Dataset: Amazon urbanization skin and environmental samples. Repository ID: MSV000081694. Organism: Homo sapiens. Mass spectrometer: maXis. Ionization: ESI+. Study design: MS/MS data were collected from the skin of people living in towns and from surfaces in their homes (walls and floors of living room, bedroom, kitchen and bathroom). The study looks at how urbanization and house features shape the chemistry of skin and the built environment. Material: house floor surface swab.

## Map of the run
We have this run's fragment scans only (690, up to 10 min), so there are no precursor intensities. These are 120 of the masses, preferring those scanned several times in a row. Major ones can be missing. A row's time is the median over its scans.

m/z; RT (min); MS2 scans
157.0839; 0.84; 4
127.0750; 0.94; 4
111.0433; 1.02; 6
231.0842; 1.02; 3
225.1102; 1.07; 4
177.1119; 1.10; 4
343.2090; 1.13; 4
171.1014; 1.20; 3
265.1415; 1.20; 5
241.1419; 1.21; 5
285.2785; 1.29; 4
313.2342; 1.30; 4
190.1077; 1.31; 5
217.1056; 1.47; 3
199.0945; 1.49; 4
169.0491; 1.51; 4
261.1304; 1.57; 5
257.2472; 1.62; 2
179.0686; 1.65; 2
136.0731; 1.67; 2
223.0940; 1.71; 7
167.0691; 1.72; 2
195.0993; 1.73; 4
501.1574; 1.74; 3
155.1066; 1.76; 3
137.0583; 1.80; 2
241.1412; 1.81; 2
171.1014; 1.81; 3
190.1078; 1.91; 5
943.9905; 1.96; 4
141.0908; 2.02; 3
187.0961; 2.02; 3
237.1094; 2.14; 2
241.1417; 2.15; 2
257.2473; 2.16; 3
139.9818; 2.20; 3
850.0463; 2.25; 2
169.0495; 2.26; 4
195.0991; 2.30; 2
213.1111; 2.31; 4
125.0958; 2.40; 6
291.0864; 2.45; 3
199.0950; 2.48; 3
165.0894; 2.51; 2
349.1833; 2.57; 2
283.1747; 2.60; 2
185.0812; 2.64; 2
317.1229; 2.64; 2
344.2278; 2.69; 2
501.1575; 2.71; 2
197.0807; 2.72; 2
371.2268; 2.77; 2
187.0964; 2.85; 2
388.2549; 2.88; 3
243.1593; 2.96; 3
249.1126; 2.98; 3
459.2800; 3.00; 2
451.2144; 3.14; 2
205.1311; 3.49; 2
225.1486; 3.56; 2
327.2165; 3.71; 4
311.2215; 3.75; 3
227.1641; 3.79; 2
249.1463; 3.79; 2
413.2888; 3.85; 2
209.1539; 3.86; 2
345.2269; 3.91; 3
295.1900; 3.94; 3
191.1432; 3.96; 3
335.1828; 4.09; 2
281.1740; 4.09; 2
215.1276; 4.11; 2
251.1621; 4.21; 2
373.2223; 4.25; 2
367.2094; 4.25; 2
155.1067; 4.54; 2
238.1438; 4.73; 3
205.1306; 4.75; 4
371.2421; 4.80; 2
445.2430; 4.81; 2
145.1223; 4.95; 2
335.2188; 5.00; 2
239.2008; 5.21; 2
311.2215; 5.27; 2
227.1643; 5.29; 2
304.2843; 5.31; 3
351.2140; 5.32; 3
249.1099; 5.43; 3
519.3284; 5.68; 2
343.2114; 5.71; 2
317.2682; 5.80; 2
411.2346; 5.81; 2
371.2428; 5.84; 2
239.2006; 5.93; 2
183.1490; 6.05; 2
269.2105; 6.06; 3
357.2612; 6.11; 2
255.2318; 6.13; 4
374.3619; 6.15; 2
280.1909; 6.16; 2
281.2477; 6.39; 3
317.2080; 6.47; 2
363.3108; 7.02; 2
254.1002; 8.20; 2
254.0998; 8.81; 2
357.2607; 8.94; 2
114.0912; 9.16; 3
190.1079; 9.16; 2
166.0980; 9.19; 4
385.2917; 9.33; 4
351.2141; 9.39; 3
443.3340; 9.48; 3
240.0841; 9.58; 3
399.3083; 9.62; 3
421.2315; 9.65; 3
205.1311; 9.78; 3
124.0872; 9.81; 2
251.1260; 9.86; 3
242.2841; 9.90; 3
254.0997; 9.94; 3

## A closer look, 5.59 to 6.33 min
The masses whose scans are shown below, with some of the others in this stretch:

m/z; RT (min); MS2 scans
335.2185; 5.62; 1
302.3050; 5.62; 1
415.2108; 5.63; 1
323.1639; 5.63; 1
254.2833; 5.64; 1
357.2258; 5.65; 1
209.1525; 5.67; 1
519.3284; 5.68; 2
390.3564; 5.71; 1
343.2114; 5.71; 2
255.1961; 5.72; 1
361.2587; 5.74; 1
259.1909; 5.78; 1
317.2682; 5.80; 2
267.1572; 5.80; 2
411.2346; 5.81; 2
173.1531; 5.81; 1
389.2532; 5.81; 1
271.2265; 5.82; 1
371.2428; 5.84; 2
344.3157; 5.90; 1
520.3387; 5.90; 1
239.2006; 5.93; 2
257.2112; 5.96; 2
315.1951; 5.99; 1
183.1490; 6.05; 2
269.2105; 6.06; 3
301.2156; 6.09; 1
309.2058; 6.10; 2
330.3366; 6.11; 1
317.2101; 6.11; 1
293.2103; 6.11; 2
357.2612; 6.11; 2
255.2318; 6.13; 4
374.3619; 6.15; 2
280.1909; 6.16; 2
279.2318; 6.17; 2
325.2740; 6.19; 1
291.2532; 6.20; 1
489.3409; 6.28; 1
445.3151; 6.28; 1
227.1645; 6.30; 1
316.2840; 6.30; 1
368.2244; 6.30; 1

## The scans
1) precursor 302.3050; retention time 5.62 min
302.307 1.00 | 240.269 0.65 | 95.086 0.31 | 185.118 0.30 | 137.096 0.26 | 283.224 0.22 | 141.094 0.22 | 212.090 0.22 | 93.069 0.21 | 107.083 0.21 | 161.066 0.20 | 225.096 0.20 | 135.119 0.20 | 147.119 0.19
Best ion formula, uncertain: C18H40NO2+. Some main peaks are unassigned, so the spectrum may be mixed.

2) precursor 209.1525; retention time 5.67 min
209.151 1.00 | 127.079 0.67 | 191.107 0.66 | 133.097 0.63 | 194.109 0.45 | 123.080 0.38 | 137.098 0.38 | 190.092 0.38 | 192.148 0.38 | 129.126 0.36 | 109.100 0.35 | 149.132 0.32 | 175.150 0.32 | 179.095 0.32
Mass differences fit C2H4O2 to 149.132. By mass alone: 149.132 C11H17+.

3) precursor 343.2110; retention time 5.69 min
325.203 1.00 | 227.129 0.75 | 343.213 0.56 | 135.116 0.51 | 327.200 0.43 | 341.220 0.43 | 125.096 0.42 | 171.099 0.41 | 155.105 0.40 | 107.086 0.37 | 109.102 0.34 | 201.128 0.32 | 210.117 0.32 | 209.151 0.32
Best ion formula, uncertain: C18H31O6+. A better scan would help confirm this. Some main peaks are unassigned, so the spectrum may be mixed.

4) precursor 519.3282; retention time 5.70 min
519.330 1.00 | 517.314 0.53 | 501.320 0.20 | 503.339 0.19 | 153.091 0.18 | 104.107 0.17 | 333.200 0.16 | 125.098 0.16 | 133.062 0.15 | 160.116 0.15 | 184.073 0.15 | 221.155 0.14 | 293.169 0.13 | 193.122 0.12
By mass alone: 104.107 C5H14NO+.

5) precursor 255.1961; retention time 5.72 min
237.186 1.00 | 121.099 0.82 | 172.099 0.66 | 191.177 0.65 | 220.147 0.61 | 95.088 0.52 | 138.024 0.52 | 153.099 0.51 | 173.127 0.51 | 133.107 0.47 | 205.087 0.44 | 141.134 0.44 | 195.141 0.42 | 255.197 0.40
The ion is C15H27O3+. Some main peaks are unassigned, so the spectrum may be mixed.

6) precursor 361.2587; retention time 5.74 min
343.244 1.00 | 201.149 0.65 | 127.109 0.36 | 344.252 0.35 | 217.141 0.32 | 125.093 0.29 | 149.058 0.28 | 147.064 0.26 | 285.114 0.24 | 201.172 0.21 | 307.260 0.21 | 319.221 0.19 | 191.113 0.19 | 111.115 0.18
Best ion formula, uncertain: C19H37O6+. Some main peaks are unassigned, so the spectrum may be mixed.

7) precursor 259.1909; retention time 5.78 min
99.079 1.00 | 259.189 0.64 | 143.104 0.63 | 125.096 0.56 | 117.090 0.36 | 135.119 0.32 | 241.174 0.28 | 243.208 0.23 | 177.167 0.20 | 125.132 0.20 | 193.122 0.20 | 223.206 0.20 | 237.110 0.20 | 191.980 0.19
Likely formula C14H26O4 ([M+H]+, ion C14H27O4+). Some main peaks are unassigned, so the spectrum may be mixed.

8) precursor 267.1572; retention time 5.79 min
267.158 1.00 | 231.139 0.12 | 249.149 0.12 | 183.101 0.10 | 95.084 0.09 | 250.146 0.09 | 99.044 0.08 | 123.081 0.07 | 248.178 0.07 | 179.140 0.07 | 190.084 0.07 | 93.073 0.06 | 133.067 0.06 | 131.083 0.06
Best ion formula, uncertain: C15H23O4+. The call may need more than this one scan.

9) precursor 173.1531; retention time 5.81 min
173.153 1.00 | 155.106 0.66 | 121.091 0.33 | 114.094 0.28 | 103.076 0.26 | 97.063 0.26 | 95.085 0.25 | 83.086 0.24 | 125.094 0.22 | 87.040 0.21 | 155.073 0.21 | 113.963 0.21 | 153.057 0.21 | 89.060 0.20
Likely formula C10H20O2 ([M+H]+, ion C10H21O2+).

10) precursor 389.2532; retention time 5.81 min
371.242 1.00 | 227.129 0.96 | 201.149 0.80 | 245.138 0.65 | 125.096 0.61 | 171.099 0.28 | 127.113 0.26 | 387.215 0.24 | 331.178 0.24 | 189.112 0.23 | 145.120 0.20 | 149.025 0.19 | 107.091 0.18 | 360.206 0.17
Best ion formula, uncertain: C20H37O7+.

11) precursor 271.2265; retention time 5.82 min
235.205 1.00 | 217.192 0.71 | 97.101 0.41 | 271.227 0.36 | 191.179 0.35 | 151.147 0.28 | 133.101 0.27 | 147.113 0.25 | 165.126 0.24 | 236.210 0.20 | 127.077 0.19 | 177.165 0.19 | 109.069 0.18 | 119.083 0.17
The ion is C16H31O3+.

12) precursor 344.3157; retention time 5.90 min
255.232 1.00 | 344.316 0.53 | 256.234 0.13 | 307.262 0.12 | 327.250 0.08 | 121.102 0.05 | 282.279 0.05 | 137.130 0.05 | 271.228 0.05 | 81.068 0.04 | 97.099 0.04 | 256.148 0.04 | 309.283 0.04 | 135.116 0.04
The ion is C20H42NO3+.
Annotated peaks:
- 344.316 = precursor
- 282.279 = C18H36NO+
- 271.228 = C16H31O3+
- 255.232 = C16H31O2+
- 135.116 = C10H15+
- 121.102 = C9H13+

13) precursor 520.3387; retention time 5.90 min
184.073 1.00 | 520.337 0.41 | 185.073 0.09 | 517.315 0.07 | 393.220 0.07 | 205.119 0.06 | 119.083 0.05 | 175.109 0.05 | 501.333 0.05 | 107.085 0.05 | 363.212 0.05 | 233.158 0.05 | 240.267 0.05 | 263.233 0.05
Tentatively the lipid LPC 18:2 (C26H50NO7P, [M+H]+).
Annotated peaks:
- 520.337 = precursor
- 240.267 = C16H34N+
- 184.073 = C5H15NO4P+
- 107.085 = C8H11+

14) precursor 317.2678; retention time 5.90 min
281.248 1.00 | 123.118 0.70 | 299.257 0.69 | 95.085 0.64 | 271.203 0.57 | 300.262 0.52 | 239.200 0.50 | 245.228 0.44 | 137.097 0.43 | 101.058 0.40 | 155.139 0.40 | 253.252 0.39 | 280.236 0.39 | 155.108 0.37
Best ion formula, uncertain: C18H37O4+.

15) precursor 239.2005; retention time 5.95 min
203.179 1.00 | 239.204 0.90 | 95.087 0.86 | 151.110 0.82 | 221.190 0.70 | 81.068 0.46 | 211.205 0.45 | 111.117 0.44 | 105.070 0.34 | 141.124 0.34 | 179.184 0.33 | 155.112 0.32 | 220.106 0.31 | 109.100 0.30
Mass differences fit H2O to 221.190, CO to 211.205, 2 H2O to 203.179. By mass alone: 111.117 C8H15+.

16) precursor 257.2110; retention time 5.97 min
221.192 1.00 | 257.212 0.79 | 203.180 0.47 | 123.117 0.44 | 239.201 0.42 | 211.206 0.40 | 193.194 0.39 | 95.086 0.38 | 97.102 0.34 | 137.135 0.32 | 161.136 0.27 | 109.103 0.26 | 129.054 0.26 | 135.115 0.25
The ion is C15H29O3+.
Annotated peaks:
- 257.212 = precursor
- 239.201 = C15H27O2+
- 211.206 = C14H27O+
- 203.180 = C15H23+
- 193.194 = C14H25+
- 129.054 = C6H9O3+
- 123.117 = C9H15+
- 97.102 = C7H13+
- 95.086 = C7H11+

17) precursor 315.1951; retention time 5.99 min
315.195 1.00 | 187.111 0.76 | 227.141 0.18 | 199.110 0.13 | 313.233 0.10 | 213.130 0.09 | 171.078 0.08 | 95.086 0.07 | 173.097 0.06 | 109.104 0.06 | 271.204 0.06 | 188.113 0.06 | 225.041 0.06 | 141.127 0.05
By mass alone: 95.086 C7H11+. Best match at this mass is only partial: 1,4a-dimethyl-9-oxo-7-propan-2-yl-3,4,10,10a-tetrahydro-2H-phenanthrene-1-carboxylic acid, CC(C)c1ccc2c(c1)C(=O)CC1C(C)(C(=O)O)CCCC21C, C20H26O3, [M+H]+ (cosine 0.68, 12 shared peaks).

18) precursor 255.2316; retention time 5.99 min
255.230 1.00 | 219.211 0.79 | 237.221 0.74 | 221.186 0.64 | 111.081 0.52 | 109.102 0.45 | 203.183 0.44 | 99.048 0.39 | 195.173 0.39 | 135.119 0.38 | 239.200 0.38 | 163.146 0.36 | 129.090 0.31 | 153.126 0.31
The ion is C16H31O2+.

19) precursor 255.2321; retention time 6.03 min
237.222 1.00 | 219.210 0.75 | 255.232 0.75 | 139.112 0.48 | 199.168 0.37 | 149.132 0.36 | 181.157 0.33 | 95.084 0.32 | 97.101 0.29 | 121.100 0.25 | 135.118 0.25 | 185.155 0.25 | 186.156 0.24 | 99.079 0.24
Likely formula C16H30O2 ([M+H]+, ion C16H31O2+).

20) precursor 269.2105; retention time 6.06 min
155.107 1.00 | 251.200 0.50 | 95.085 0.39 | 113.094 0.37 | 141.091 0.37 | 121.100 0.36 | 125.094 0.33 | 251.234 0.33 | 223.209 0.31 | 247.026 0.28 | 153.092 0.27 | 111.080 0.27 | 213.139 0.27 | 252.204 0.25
The ion is C16H29O3+. Some main peaks are unassigned, so the spectrum may be mixed.

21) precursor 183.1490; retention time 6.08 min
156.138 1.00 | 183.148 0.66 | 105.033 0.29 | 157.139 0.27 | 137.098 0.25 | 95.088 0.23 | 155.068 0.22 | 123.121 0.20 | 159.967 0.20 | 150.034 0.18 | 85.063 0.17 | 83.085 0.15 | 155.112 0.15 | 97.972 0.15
Best ion formula, uncertain: C10H19N2O+. Some main peaks are unassigned, so the spectrum may be mixed.

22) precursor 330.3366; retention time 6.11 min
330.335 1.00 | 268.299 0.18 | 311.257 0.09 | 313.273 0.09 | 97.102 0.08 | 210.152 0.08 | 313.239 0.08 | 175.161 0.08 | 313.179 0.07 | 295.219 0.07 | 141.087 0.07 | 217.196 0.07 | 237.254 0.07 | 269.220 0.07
Best ion formula, uncertain: C20H44NO2+.

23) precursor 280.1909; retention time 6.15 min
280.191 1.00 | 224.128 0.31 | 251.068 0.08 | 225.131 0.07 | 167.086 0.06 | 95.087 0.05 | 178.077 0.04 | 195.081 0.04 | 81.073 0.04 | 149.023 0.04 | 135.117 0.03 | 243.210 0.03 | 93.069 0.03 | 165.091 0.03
Likely formula C16H25NO3 ([M+H]+, ion C16H26NO3+).
Annotated peaks:
- 280.191 = precursor
- 224.128 = C12H18NO3+
- 167.086 = C13H11+
- 165.091 = C10H13O2+
- 149.023 = C8H5O3+
- 135.117 = C10H15+

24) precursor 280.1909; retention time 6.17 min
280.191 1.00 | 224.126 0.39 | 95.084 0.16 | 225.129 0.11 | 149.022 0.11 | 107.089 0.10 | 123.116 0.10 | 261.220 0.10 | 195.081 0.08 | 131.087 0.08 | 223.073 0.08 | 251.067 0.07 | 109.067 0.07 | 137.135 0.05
Likely formula C16H25NO3 ([M+H]+, ion C16H26NO3+).

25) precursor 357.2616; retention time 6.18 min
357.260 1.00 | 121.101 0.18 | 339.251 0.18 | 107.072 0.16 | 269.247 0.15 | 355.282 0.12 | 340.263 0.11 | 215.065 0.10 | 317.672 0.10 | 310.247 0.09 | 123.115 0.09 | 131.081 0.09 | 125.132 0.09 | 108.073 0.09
Best ion formula, uncertain: C18H38NaO5+. Another ion of the same compound would help confirm this.

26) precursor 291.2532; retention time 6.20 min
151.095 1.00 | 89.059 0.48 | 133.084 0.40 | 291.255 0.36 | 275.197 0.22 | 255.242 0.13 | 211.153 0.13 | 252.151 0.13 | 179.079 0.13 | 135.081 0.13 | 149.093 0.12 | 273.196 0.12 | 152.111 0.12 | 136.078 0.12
Likely formula C16H34O4 ([M+H]+, ion C16H35O4+). Some main peaks are unassigned, so the spectrum may be mixed.

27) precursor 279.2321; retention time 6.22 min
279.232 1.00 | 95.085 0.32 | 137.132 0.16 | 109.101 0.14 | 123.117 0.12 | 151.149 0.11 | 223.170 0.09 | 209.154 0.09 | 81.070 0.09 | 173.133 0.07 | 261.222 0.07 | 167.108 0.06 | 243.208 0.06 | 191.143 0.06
Likely the lipid FA 18:3 (C18H30O2, [M+H]+).
Annotated peaks:
- 279.232 = precursor
- 261.222 = C18H29O+
- 223.170 = C14H23O2+
- 209.154 = C13H21O2+
- 191.143 = C13H19O+
- 151.149 = C11H19+
- 137.132 = C10H17+
- 123.117 = C9H15+
- 109.101 = C8H13+
- 95.085 = C7H11+
- 81.070 = C6H9+

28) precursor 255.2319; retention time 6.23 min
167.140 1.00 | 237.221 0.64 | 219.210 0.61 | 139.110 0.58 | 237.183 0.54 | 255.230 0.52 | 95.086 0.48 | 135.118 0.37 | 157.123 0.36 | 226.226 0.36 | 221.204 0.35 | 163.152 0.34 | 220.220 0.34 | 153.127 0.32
The ion is C16H31O2+. Some main peaks are unassigned, so the spectrum may be mixed.

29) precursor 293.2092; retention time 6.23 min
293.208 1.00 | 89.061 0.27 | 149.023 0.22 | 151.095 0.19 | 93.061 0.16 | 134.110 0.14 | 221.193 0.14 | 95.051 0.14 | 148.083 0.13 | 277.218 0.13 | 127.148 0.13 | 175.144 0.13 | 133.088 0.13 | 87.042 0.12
Best ion formula, uncertain: C16H30NaO3+. Another ion of the same compound would help confirm this.

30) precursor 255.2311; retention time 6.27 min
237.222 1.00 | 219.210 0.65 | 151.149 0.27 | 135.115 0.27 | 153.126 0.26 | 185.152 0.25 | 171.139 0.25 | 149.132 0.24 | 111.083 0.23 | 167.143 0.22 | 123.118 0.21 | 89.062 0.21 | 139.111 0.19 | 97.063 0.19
The ion is C16H31O2+.
Annotated peaks:
- 237.222 = C16H29O+
- 219.210 = C16H27+
- 185.152 = C11H21O2+
- 171.139 = C10H19O2+
- 167.143 = C11H19O+
- 153.126 = C10H17O+
- 139.111 = C9H15O+
- 123.118 = C9H15+

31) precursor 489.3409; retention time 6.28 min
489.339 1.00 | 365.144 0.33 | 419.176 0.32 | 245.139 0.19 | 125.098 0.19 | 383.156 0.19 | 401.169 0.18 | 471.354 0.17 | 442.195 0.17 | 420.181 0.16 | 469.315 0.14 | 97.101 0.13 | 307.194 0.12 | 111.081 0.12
By mass alone: 97.101 C7H13+.

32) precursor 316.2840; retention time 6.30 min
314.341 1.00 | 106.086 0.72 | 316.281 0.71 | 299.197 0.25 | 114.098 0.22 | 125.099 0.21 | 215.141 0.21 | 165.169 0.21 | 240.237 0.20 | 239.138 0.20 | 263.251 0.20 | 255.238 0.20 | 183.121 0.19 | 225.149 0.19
By mass alone: 106.086 C4H12NO2+.

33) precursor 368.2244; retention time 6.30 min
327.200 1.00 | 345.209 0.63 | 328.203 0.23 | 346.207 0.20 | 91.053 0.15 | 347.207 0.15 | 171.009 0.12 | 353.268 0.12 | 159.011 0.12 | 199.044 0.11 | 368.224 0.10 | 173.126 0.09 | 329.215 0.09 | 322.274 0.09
Not annotated.

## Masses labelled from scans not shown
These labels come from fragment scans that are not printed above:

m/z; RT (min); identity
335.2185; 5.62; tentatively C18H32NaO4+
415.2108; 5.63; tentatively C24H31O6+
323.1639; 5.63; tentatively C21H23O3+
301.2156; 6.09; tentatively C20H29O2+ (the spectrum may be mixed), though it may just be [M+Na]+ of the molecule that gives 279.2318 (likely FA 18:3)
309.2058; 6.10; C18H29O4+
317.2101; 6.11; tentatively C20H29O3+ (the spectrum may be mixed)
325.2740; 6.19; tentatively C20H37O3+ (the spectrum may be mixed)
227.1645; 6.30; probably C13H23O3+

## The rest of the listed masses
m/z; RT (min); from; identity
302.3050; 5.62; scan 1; tentatively C18H40NO2+ (the spectrum may be mixed)
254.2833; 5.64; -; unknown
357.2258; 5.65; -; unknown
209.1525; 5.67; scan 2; unknown
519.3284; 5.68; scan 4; unknown
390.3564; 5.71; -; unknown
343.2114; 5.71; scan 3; tentatively C18H31O6+ (the spectrum may be mixed)
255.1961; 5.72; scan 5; probably C15H27O3+ (the spectrum may be mixed)
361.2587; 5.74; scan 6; tentatively C19H37O6+ (the spectrum may be mixed)
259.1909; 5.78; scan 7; probably C14H26O4 [M+H]+ (the spectrum may be mixed)
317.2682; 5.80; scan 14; tentatively C18H37O4+
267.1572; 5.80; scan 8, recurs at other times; tentatively C15H23O4+ (perhaps background, or a peak's tail)
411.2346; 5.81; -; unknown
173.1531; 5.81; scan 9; probably C10H20O2 [M+H]+
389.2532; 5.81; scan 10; tentatively C20H37O7+
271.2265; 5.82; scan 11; probably C16H31O3+
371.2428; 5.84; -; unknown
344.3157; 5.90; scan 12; C20H42NO3+
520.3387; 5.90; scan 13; tentatively LPC 18:2, C26H50NO7P [M+H]+
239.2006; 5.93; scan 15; unknown
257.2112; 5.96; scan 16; C15H29O3+
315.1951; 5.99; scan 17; unknown
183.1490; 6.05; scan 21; tentatively C10H19N2O+ (the spectrum may be mixed)
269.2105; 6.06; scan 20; probably C16H29O3+ (the spectrum may be mixed)
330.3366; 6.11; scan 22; tentatively C20H44NO2+
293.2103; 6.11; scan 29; tentatively C16H30NaO3+
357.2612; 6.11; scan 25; tentatively C18H38NaO5+
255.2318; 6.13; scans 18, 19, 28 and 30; probably C16H30O2 [M+H]+
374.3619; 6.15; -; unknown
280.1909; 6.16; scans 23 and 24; probably C16H25NO3 [M+H]+
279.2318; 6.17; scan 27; likely FA 18:3, C18H30O2 [M+H]+
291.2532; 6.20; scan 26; probably C16H34O4 [M+H]+ (the spectrum may be mixed)
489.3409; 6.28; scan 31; unknown
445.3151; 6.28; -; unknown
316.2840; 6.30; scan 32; unknown
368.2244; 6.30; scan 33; unknown